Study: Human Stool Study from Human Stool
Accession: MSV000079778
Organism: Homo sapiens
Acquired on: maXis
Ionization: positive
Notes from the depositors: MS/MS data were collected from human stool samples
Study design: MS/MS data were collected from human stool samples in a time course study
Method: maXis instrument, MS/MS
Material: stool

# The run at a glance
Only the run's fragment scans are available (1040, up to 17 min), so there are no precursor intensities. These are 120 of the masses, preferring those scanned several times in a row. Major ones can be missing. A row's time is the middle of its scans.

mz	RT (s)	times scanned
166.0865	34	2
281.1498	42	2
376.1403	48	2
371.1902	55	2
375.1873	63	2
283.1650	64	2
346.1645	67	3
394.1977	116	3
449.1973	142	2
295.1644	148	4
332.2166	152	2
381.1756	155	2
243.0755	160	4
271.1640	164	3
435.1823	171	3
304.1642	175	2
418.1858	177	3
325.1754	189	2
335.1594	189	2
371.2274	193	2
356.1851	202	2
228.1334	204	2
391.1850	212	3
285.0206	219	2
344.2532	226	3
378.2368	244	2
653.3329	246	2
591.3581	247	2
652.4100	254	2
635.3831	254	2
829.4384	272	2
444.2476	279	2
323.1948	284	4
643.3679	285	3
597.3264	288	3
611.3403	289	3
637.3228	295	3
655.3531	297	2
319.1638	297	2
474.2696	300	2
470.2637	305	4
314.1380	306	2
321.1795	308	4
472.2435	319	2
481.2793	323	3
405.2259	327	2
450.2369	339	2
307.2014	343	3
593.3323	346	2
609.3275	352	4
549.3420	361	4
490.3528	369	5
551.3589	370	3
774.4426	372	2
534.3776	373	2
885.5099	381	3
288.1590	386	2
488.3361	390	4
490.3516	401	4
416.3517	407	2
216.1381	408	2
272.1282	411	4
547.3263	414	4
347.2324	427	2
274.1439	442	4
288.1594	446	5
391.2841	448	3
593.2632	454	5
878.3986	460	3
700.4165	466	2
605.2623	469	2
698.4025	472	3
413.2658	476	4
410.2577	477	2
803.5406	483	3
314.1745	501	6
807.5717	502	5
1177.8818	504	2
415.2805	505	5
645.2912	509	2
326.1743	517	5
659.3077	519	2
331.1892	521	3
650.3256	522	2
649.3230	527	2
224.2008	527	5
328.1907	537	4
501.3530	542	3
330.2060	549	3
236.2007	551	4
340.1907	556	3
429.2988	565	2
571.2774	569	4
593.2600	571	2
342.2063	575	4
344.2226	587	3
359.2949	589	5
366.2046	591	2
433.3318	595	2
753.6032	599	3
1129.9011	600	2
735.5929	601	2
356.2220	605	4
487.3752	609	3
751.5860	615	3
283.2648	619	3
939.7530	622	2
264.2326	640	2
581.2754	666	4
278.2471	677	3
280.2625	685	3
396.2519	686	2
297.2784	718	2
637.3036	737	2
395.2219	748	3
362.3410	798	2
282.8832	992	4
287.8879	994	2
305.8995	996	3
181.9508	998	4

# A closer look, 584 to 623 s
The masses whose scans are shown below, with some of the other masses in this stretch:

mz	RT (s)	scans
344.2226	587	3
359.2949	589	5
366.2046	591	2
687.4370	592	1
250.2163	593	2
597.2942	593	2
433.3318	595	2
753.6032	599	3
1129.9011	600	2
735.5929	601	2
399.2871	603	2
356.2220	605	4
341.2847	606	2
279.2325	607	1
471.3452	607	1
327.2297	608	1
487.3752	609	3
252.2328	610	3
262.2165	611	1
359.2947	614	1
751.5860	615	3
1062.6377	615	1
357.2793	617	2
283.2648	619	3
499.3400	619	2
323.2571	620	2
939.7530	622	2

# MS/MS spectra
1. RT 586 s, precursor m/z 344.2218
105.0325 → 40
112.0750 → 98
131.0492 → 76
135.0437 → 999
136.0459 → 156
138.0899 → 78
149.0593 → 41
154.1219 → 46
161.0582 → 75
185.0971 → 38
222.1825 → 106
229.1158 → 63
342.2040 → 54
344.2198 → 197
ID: C21H29NO3, [M+H]+: Piperolein B or an isomer (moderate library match). O=C(CCCCCCC=Cc1ccc2c(c1)OCO2)N1CCCCC1. Class: Benzodioxoles.
Peak formulas, by exact mass: 112.0750 C6H10NO+ | 131.0492 C9H7O+ | 135.0437 C8H7O2+ | 154.1219 C9H16NO+ | 344.2198 C21H30NO3+ (precursor)

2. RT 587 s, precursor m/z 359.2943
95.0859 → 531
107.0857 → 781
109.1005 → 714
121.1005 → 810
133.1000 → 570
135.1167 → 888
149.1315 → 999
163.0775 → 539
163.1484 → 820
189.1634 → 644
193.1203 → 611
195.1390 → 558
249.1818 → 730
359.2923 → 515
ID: Ion formula C24H39O2+; adduct and structure open. Estimated probability 1.00. Likely class: Steroids and steroid derivatives.
Peak formulas, by exact mass: 95.0859 C7H11+ | 107.0857 C8H11+ | 109.1005 C8H13+ | 121.1005 C9H13+ | 133.1000 C10H13+ | 135.1167 C10H15+ | 149.1315 C11H17+ | 163.1484 C12H19+ | 189.1634 C14H21+ | 195.1390 C12H19O2+ | 359.2923 C24H39O2+ (precursor)

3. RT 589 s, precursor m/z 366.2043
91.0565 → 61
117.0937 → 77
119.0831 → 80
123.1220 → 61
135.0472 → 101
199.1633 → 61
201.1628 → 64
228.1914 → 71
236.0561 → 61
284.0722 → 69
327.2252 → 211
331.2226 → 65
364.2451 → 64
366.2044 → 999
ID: Appears at about the same time as scan 1, and together they fit one molecule, C21H29NO3, as [M+H]+ there and [M+Na]+ here. That would make the ion C21H29NNaO3+.

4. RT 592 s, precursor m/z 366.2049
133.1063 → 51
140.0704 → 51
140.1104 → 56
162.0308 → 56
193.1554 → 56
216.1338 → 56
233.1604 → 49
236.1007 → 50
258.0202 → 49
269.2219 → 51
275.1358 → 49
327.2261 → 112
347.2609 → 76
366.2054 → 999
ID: Appears at about the same time as scan 1, and the two masses fit one molecule, C21H29NO3, as [M+H]+ there and [M+Na]+ here. That would make the ion C21H29NNaO3+.

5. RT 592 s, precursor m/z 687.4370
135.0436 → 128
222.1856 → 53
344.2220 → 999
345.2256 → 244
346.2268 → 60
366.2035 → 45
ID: Best ion formula, uncertain: C42H59N2O6+. Estimated probability 0.86. Likely class: Benzodioxoles.
Peak formulas, by exact mass: 135.0436 C8H7O2+ | 222.1856 C14H24NO+ | 344.2220 C21H30NO3+

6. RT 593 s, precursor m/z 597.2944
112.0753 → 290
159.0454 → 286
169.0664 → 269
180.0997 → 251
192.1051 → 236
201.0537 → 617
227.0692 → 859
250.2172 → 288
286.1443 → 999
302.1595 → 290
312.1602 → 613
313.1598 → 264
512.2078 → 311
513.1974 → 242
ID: Best ion formula, uncertain: C36H41N2O6+. Estimated probability 0.58.
Peak formulas, by exact mass: 112.0753 C6H10NO+ | 201.0537 C12H9O3+ | 227.0692 C14H11O3+ | 250.2172 C16H28NO+ | 286.1443 C17H20NO3+ | 302.1595 C14H24NO6+ | 312.1602 C19H22NO3+ | 313.1598 C23H21O+ | 512.2078 C31H30NO6+ (loss of C5H11N) | 513.1974 C30H29N2O6+ (loss of C6H12)

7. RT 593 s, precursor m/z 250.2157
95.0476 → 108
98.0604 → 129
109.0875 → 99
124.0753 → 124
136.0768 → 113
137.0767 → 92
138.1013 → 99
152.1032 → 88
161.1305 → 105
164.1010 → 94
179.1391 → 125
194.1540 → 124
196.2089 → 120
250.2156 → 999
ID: C16H28NO+; most likely C16H27NO as [M+H]+. No structure assigned.

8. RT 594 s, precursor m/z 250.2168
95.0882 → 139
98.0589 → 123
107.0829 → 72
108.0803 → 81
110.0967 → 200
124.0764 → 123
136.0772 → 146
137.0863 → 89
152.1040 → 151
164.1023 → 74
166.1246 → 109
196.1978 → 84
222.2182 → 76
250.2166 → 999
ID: Best ion formula, uncertain: C16H28NO+.

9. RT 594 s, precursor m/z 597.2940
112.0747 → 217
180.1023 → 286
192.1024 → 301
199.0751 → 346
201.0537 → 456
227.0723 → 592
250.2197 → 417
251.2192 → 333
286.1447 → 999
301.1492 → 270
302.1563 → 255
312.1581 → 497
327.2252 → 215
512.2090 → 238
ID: Best ion formula, uncertain: C36H41N2O6+. Estimated probability 0.56.
Peak formulas, by exact mass: 112.0747 C6H10NO+ | 180.1023 C10H14NO2+ | 192.1024 C11H14NO2+ | 199.0751 C13H11O2+ | 201.0537 C12H9O3+ | 227.0723 C17H9N+• | 286.1447 C17H20NO3+ | 301.1492 C14H23NO6+• | 312.1581 C19H22NO3+ | 327.2252 C17H31N2O4+

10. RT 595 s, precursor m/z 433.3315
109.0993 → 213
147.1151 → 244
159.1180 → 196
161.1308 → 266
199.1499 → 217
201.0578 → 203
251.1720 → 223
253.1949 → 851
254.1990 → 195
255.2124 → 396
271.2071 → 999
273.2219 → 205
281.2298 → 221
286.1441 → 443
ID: Ion formula C27H45O4+; adduct and structure open. A better scan would help confirm this. Some main peaks are unassigned, so the spectrum may be mixed.

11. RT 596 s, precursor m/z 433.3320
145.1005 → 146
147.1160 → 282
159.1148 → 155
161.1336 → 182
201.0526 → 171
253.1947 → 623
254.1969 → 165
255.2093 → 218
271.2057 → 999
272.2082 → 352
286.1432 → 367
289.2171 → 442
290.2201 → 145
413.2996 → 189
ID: C27H45O4+; most likely C27H44O4 as [M+H]+. No structure assigned.

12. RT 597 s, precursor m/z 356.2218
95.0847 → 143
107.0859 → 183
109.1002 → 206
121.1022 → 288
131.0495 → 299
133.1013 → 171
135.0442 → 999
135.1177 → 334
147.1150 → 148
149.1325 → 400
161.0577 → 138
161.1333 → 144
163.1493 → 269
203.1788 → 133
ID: Best ion formula, uncertain: C22H30NO3+. Estimated probability 0.88.
Peak formulas, by exact mass: 95.0847 C7H11+ | 107.0859 C8H11+ | 109.1002 C8H13+ | 131.0495 C9H7O+ | 133.1013 C10H13+ | 135.0442 C8H7O2+ | 135.1177 C10H15+ | 149.1325 C11H17+ | 161.1333 C12H17+ | 203.1788 C15H23+

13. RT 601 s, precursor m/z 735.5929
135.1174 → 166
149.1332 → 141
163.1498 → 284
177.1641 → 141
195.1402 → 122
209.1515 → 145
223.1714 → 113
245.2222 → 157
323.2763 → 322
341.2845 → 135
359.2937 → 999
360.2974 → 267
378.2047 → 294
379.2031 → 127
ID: Best ion formula, uncertain: C48H79O5+. A better scan would help confirm this.

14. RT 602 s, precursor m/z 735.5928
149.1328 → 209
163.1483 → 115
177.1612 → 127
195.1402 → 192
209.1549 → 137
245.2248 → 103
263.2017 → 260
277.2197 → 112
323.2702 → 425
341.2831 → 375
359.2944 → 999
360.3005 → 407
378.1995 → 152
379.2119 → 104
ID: [M+H]+ of C48H78O5; a weak lead is CC(CCC(=O)OC1CCC2(C)C(CCC3C2CCC2(C)C(C(C)CCC(=O)O)CCC32)C1)C1CCC2C3CCC4CC(O)CCC4(C)C3CCC12C or something close to it. Estimated probability 0.51.
Peak formulas, by exact mass: 149.1328 C11H17+ | 163.1483 C12H19+ | 245.2248 C18H29+ | 263.2017 C17H27O2+ | 323.2702 C24H35+ | 341.2831 C24H37O+ | 359.2944 C24H39O2+
Possible structures for C48H78O5 [M+H]+ (probability): CC(CCC(=O)OC1CCC2(C)C(CCC3C2CCC2(C)C(C(C)CCC(=O)O)CCC32)C1)C1CCC2C3CCC4CC(O)CCC4(C)C3CCC12C (24%) | CC(CCC(=O)OC(=O)CCC(C)C1CCC2C3CCC4CC(O)CCC4(C)C3CCC12C)C1CCC2C3CCC4CC(O)CCC4(C)C3CCC12C (4%) | not listed (72%)

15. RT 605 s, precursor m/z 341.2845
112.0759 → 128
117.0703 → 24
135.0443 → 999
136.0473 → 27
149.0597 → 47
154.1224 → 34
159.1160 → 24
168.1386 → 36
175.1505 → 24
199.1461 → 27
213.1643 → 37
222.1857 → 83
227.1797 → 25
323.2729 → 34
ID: Ion formula C24H37O+; adduct and structure open. A better scan would help confirm this. Some main peaks are unassigned, so the spectrum may be mixed.

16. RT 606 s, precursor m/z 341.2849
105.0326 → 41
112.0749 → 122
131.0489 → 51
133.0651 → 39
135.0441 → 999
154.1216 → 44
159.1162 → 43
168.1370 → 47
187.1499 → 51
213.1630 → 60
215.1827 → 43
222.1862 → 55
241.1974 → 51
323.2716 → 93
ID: Ion formula C24H37O+; adduct and structure open. A better scan would help confirm this. Some main peaks are unassigned, so the spectrum may be mixed.

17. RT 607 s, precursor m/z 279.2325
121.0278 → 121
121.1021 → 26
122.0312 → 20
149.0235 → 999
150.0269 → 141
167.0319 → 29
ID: Best ion formula, uncertain: C18H31O2+. A better scan would help confirm this. Some main peaks are unassigned, so the spectrum may be mixed.

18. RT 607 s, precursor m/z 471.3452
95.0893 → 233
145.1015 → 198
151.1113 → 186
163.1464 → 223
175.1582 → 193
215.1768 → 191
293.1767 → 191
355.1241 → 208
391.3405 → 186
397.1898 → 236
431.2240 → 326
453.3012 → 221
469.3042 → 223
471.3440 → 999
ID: Best ion formula, uncertain: C30H47O4+. Some main peaks are unassigned, so the spectrum may be mixed.

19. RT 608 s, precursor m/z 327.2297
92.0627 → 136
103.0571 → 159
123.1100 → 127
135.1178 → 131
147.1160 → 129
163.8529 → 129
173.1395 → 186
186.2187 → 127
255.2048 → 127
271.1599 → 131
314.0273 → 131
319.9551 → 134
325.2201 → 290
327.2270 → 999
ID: Best ion formula, uncertain: C20H32NaO2+. A better scan would help confirm this. Some main peaks are unassigned, so the spectrum may be mixed.

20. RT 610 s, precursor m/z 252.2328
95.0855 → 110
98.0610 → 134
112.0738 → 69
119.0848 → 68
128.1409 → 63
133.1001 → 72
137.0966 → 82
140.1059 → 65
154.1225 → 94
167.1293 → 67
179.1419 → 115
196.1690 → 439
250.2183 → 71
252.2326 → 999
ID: A weak lead: FA 12:2 amide of isobutylamine, C16H29NO, [M+H]+. Estimated probability 0.60.
Peak formulas, by exact mass: 95.0855 C7H11+ | 98.0610 C5H8NO+ | 119.0848 C9H11+ | 133.1001 C10H13+ | 137.0966 C9H13O+ | 140.1059 C8H14NO+ | 154.1225 C9H16NO+ (loss of C7H14) | 179.1419 C12H19O+ (loss of C4H11N) | 196.1690 C12H22NO+ (loss of C4H8) | 252.2326 C16H30NO+ (precursor)

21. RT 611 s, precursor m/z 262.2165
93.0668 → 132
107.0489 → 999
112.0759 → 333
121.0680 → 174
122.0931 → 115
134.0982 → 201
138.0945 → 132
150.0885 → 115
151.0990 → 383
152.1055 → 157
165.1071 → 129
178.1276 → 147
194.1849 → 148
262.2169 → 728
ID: C17H28NO+; most likely C17H27NO as [M+H]+. No structure assigned. Estimated probability 0.77.
Peak formulas, by exact mass: 107.0489 C7H7O+ | 112.0759 C6H10NO+ | 151.0990 C9H13NO+• | 152.1055 C9H14NO+ | 262.2169 C17H28NO+ (precursor)

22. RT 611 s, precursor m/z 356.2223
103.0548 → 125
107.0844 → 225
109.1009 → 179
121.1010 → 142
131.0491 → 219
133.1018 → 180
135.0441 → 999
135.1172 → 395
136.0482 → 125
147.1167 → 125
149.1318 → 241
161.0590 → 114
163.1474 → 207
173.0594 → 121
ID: Best ion formula, uncertain: C22H30NO3+. Estimated probability 0.88.
Peak formulas, by exact mass: 103.0548 C8H7+ | 107.0844 C8H11+ | 109.1009 C8H13+ | 121.1010 C9H13+ | 131.0491 C9H7O+ | 133.1018 C10H13+ | 135.0441 C8H7O2+ | 135.1172 C10H15+ | 147.1167 C11H15+ | 149.1318 C11H17+ | 161.0590 C10H9O2+ | 163.1474 C12H19+ | 173.0594 C11H9O2+

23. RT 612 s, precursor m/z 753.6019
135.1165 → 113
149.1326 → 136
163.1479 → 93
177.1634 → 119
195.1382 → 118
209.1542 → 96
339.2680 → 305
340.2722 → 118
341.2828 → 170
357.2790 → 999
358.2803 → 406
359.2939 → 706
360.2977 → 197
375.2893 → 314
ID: Best ion formula, uncertain: C48H81O6+. Estimated probability 0.69. Likely class: Steroids and steroid derivatives.
Peak formulas, by exact mass: 135.1165 C10H15+ | 149.1326 C11H17+ | 163.1479 C12H19+ | 177.1634 C13H21+ | 195.1382 C12H19O2+ | 209.1542 C13H21O2+ | 339.2680 C24H35O+ | 341.2828 C24H37O+ | 357.2790 C24H37O2+ | 359.2939 C24H39O2+ | 375.2893 C24H39O3+

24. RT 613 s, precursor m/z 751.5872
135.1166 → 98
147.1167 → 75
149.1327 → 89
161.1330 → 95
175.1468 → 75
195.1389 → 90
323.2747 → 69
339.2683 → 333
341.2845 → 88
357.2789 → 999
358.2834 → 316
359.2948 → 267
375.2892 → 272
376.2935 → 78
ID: Best ion formula, uncertain: C48H79O6+. Estimated probability 0.82. Likely class: Steroids and steroid derivatives.
Peak formulas, by exact mass: 135.1166 C10H15+ | 147.1167 C11H15+ | 149.1327 C11H17+ | 161.1330 C12H17+ | 175.1468 C13H19+ | 195.1389 C12H19O2+ | 323.2747 C24H35+ | 339.2683 C24H35O+ | 341.2845 C24H37O+ | 357.2789 C24H37O2+ | 359.2948 C24H39O2+ | 375.2892 C24H39O3+

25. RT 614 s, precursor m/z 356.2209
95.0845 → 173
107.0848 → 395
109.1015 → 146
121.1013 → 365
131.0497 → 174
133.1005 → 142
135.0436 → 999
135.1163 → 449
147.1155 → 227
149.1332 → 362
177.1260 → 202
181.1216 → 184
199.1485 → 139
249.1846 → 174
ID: Best ion formula, uncertain: C22H30NO3+. Estimated probability 0.88.
Peak formulas, by exact mass: 95.0845 C7H11+ | 107.0848 C8H11+ | 109.1015 C8H13+ | 121.1013 C9H13+ | 131.0497 C9H7O+ | 133.1005 C10H13+ | 135.0436 C8H7O2+ | 135.1163 C10H15+ | 147.1155 C11H15+ | 149.1332 C11H17+ | 177.1260 C12H17O+ | 181.1216 C11H17O2+ | 199.1485 C15H19+ | 249.1846 C16H25O2+

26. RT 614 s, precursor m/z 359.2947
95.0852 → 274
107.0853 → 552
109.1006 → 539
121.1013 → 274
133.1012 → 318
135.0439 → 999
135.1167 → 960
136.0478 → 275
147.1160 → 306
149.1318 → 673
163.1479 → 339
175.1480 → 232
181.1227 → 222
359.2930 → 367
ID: Ion formula C24H39O2+; adduct and structure open. Estimated probability 1.00. Likely class: Steroids and steroid derivatives.
Peak formulas, by exact mass: 95.0852 C7H11+ | 107.0853 C8H11+ | 109.1006 C8H13+ | 121.1013 C9H13+ | 133.1012 C10H13+ | 135.0439 C8H7O2+ | 135.1167 C10H15+ | 147.1160 C11H15+ | 149.1318 C11H17+ | 163.1479 C12H19+ | 175.1480 C13H19+ | 181.1227 C11H17O2+ | 359.2930 C24H39O2+ (precursor)

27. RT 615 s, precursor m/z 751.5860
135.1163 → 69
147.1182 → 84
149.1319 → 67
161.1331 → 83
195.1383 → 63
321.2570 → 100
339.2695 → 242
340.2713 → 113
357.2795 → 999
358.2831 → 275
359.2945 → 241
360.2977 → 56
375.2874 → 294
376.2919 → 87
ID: C48H79O6+; most likely C48H78O6 as [M+H]+. No structure assigned. Estimated probability 0.82. Likely class: Steroids and steroid derivatives.
Peak formulas, by exact mass: 135.1163 C10H15+ | 149.1319 C11H17+ | 161.1331 C12H17+ | 195.1383 C12H19O2+ | 321.2570 C24H33+ | 339.2695 C24H35O+ | 357.2795 C24H37O2+ | 359.2945 C24H39O2+ | 375.2874 C24H39O3+
Possible structures for C48H78O6 [M+H]+ (probability): CC(CCC(=O)O)C1CCC2C3CCC4CC(OC(=O)CCC(C)C5CCC6C7CC(O)C8CC(O)CCC8(C)C7CCC56C)CCC4(C)C3CCC12C (12%) | CC(CCC(=O)OC1CCC2(C)C(CCC3C2CC(O)C2(C)C(C(C)CCC(=O)O)CCC32)C1)C1CCC2C3CCC4CC(O)CCC4(C)C3CCC12C (9%) | CC(CCC(=O)O)C1CCC2C3CCC4CC(OC(=O)CCC(C)C5CCC6C7CCC8CC(O)CCC8(C)C7CC(O)C56C)CCC4(C)C3CCC12C (8%) | CC(CCC(=O)OC1CCC2(C)C(C1)CC(O)C1C2CCC2(C)C(C(C)CCC(=O)O)CCC12)C1CCC2C3CCC4CC(O)CCC4(C)C3CCC12C (in silico) (6%) | CC(CCC(=O)O)C1CCC2C3CCC4CC(OC(=O)CCC(C)C5CCC6C7C(O)CC8CC(O)CCC8(C)C7CCC56C)CCC4(C)C3CCC12C (5%) | not listed (60%)

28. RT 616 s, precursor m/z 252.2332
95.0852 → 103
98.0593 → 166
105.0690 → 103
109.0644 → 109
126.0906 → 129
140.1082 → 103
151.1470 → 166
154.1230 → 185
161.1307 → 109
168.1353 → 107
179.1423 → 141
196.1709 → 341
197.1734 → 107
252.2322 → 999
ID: C16H30NO+; most likely C16H29NO as [M+H]+. No structure assigned.

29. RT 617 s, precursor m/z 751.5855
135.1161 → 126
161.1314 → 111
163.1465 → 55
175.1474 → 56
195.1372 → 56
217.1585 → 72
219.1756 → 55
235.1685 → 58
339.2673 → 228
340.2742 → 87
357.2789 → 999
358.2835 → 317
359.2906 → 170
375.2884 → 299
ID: Best ion formula, uncertain: C48H79O6+. Estimated probability 0.82. Likely class: Steroids and steroid derivatives.
Peak formulas, by exact mass: 135.1161 C10H15+ | 161.1314 C12H17+ | 163.1465 C12H19+ | 175.1474 C13H19+ | 195.1372 C12H19O2+ | 217.1585 C15H21O+ | 235.1685 C15H23O2+ | 339.2673 C24H35O+ | 357.2789 C24H37O2+ | 375.2884 C24H39O3+

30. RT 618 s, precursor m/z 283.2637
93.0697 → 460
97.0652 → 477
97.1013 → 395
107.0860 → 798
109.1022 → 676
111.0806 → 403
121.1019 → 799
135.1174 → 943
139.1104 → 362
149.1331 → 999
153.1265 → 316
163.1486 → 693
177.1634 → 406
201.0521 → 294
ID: C18H35O2+; most likely C18H34O2 as [M+H]+. No structure assigned. Estimated probability 0.90.
Peak formulas, by exact mass: 93.0697 C7H9+ | 97.0652 C6H9O+ | 97.1013 C7H13+ | 107.0860 C8H11+ | 111.0806 C7H11O+ | 121.1019 C9H13+ | 135.1174 C10H15+ | 139.1104 C9H15O+ | 149.1331 C11H17+ | 153.1265 C10H17O+

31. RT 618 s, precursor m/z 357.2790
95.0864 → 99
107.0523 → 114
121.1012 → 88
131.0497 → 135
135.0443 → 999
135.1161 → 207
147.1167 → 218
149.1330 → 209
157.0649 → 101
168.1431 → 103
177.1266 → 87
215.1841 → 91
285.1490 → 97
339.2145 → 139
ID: Best ion formula, uncertain: C24H37O2+. Possibly formed in the source. Estimated probability 0.84.
Peak formulas, by exact mass: 95.0864 C7H11+ | 121.1012 C9H13+ | 131.0497 C9H7O+ | 135.0443 C8H7O2+ | 135.1161 C10H15+ | 147.1167 C11H15+ | 149.1330 C11H17+ | 157.0649 C11H9O+ | 177.1266 C12H17O+

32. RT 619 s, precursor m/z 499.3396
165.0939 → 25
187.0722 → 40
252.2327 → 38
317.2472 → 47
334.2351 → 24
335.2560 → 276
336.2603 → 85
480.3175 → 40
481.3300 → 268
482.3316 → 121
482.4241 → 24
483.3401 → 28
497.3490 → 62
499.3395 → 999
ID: C29H48NaO5+; most likely C29H48O5 as [M+Na]+. No structure assigned. Estimated probability 0.93. Likely class: Prenol lipids.
Peak formulas, by exact mass: 187.0722 C10H12NaO2+ | 317.2472 C21H33O2+ | 481.3300 C29H46NaO4+ (loss of H2O) | 499.3395 C29H48NaO5+ (precursor)
Possible structures for C29H48O5 [M+Na]+ (probability): CC1=C(C)C(=O)C(CCC(C)(O)CCCC(C)CCCC(C)CCCC(C)C(=O)O)=C(C)C1=O (20%) | Cc1c(C)c2c(c(C)c1O)CCC(C)(CCCC(C)CCCC(C)(O)CCCC(C)C(=O)O)O2 (in silico) (14%) | not listed (66%)

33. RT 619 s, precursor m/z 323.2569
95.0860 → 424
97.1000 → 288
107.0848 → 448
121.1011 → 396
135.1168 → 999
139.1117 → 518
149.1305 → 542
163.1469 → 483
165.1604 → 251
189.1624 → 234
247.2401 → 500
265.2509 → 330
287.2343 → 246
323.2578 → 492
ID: Best ion formula, uncertain: C18H36NaO3+. Estimated probability 0.75.
Peak formulas, by exact mass: 95.0860 C7H11+ | 97.1000 C7H13+ | 107.0848 C8H11+ | 121.1011 C9H13+ | 135.1168 C10H15+ | 139.1117 C9H15O+ | 163.1469 C12H19+ | 323.2578 C18H36NaO3+ (precursor)
Possible structures for C18H36O3 [M+Na]+ (probability): 18-hydroxyoctadecanoic acid, O=C(O)CCCCCCCCCCCCCCCCCO (22%) | 10(S)-Hydroxyoctadecanoic acid, CCCCCCCCC(O)CCCCCCCCC(=O)O (11%) | 9-hydroxy-octadecanoate, CCCCCCCCCC(O)CCCCCCCC(=O)O (4%) | 11-Hydroxystearic acid, CCCCCCCC(O)CCCCCCCCCC(=O)O (4%) | not listed (59%)

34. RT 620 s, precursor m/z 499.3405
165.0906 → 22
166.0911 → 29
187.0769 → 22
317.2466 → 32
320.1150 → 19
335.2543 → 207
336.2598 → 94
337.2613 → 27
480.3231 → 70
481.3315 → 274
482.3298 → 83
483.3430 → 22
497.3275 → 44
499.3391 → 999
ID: C29H48NaO5+; most likely C29H48O5 as [M+Na]+. No structure assigned. Estimated probability 0.92. Likely class: Prenol lipids. A better scan would help confirm this.
Peak formulas, by exact mass: 165.0906 C10H13O2+ | 335.2543 C19H36NaO3+ | 481.3315 C29H46NaO4+ (loss of H2O) | 499.3391 C29H48NaO5+ (precursor)
Possible structures for C29H48O5 [M+Na]+ (probability): CC1=C(C)C(=O)C(CCC(C)(O)CCCC(C)CCCC(C)CCCC(C)C(=O)O)=C(C)C1=O (18%) | Cc1c(C)c2c(c(C)c1O)CCC(C)(CCCC(C)CCCC(C)(O)CCCC(C)C(=O)O)O2 (in silico) (13%) | not listed (69%)

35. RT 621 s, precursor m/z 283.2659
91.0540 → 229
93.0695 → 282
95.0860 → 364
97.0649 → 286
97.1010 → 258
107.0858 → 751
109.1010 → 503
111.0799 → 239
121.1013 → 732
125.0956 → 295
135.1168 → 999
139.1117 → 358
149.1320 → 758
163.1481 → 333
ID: Unassigned.

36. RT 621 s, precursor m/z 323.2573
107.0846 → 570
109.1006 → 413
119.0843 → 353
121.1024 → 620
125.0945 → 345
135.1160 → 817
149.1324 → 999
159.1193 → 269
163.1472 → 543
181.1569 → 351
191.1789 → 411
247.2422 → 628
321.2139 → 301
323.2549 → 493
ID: Best ion formula, uncertain: C18H36NaO3+. Estimated probability 0.75.
Peak formulas, by exact mass: 107.0846 C8H11+ | 109.1006 C8H13+ | 119.0843 C9H11+ | 125.0945 C6H14NaO+ | 135.1160 C10H15+ | 149.1324 C11H17+ | 163.1472 C12H19+ | 181.1569 C10H22NaO+ | 247.2422 C18H31+ | 323.2549 C18H36NaO3+ (precursor)
Possible structures for C18H36O3 [M+Na]+ (probability): 18-hydroxyoctadecanoic acid, O=C(O)CCCCCCCCCCCCCCCCCO (23%) | 10(S)-Hydroxyoctadecanoic acid, CCCCCCCCC(O)CCCCCCCCC(=O)O (11%) | 9-hydroxy-octadecanoate, CCCCCCCCCC(O)CCCCCCCC(=O)O (4%) | 11-Hydroxystearic acid, CCCCCCCC(O)CCCCCCCCCC(=O)O (4%) | not listed (58%)

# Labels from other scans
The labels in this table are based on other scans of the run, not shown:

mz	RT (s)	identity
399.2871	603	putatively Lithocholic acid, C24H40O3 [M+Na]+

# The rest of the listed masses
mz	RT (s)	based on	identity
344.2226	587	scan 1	tentatively Piperolein B or an isomer, C21H29NO3 [M+H]+
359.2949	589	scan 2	C24H39O2+
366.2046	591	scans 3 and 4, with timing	probably [M+Na]+ of the molecule that gives 344.2226 (tentatively Piperolein B or an isomer)
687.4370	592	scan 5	tentatively C42H59N2O6+
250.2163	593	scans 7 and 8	probably C16H27NO [M+H]+
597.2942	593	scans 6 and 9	tentatively C36H41N2O6+
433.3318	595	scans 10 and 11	probably C27H44O4 [M+H]+
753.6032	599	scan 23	tentatively C48H81O6+
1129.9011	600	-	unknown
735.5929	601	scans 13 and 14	tentatively CC(CCC(=O)OC1CCC2(C)C(CCC3C2CCC2(C)C(C(C)CCC(=O)O)CCC32)C1)C1CCC2C3CCC4CC(O)CCC4(C)C3CCC12C or an isomer, C48H78O5 [M+H]+
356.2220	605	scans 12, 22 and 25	tentatively C22H30NO3+
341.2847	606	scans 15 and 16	probably C24H37O+ (the spectrum may be mixed)
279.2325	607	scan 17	tentatively C18H31O2+ (the spectrum may be mixed)
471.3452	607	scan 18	tentatively C30H47O4+ (the spectrum may be mixed)
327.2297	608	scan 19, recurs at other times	tentatively C20H32NaO2+ (the spectrum may be mixed) (perhaps background, or a peak's tail)
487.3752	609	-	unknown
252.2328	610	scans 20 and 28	tentatively FA 12:2 amide of isobutylamine, C16H29NO [M+H]+
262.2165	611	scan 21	probably C17H27NO [M+H]+
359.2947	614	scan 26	C24H39O2+
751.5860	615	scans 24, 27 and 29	probably C48H78O6 [M+H]+
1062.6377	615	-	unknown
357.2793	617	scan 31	tentatively C24H37O2+
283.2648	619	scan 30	probably C18H34O2 [M+H]+
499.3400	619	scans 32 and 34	probably C29H48O5 [M+Na]+
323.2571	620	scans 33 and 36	tentatively C18H36NaO3+
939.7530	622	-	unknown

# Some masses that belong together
- At 587 s, 2 masses probably come from one molecule, tentatively Piperolein B or an isomer (C21H29NO3): 344.2226 [M+H]+ and 366.2046 [M+Na]+.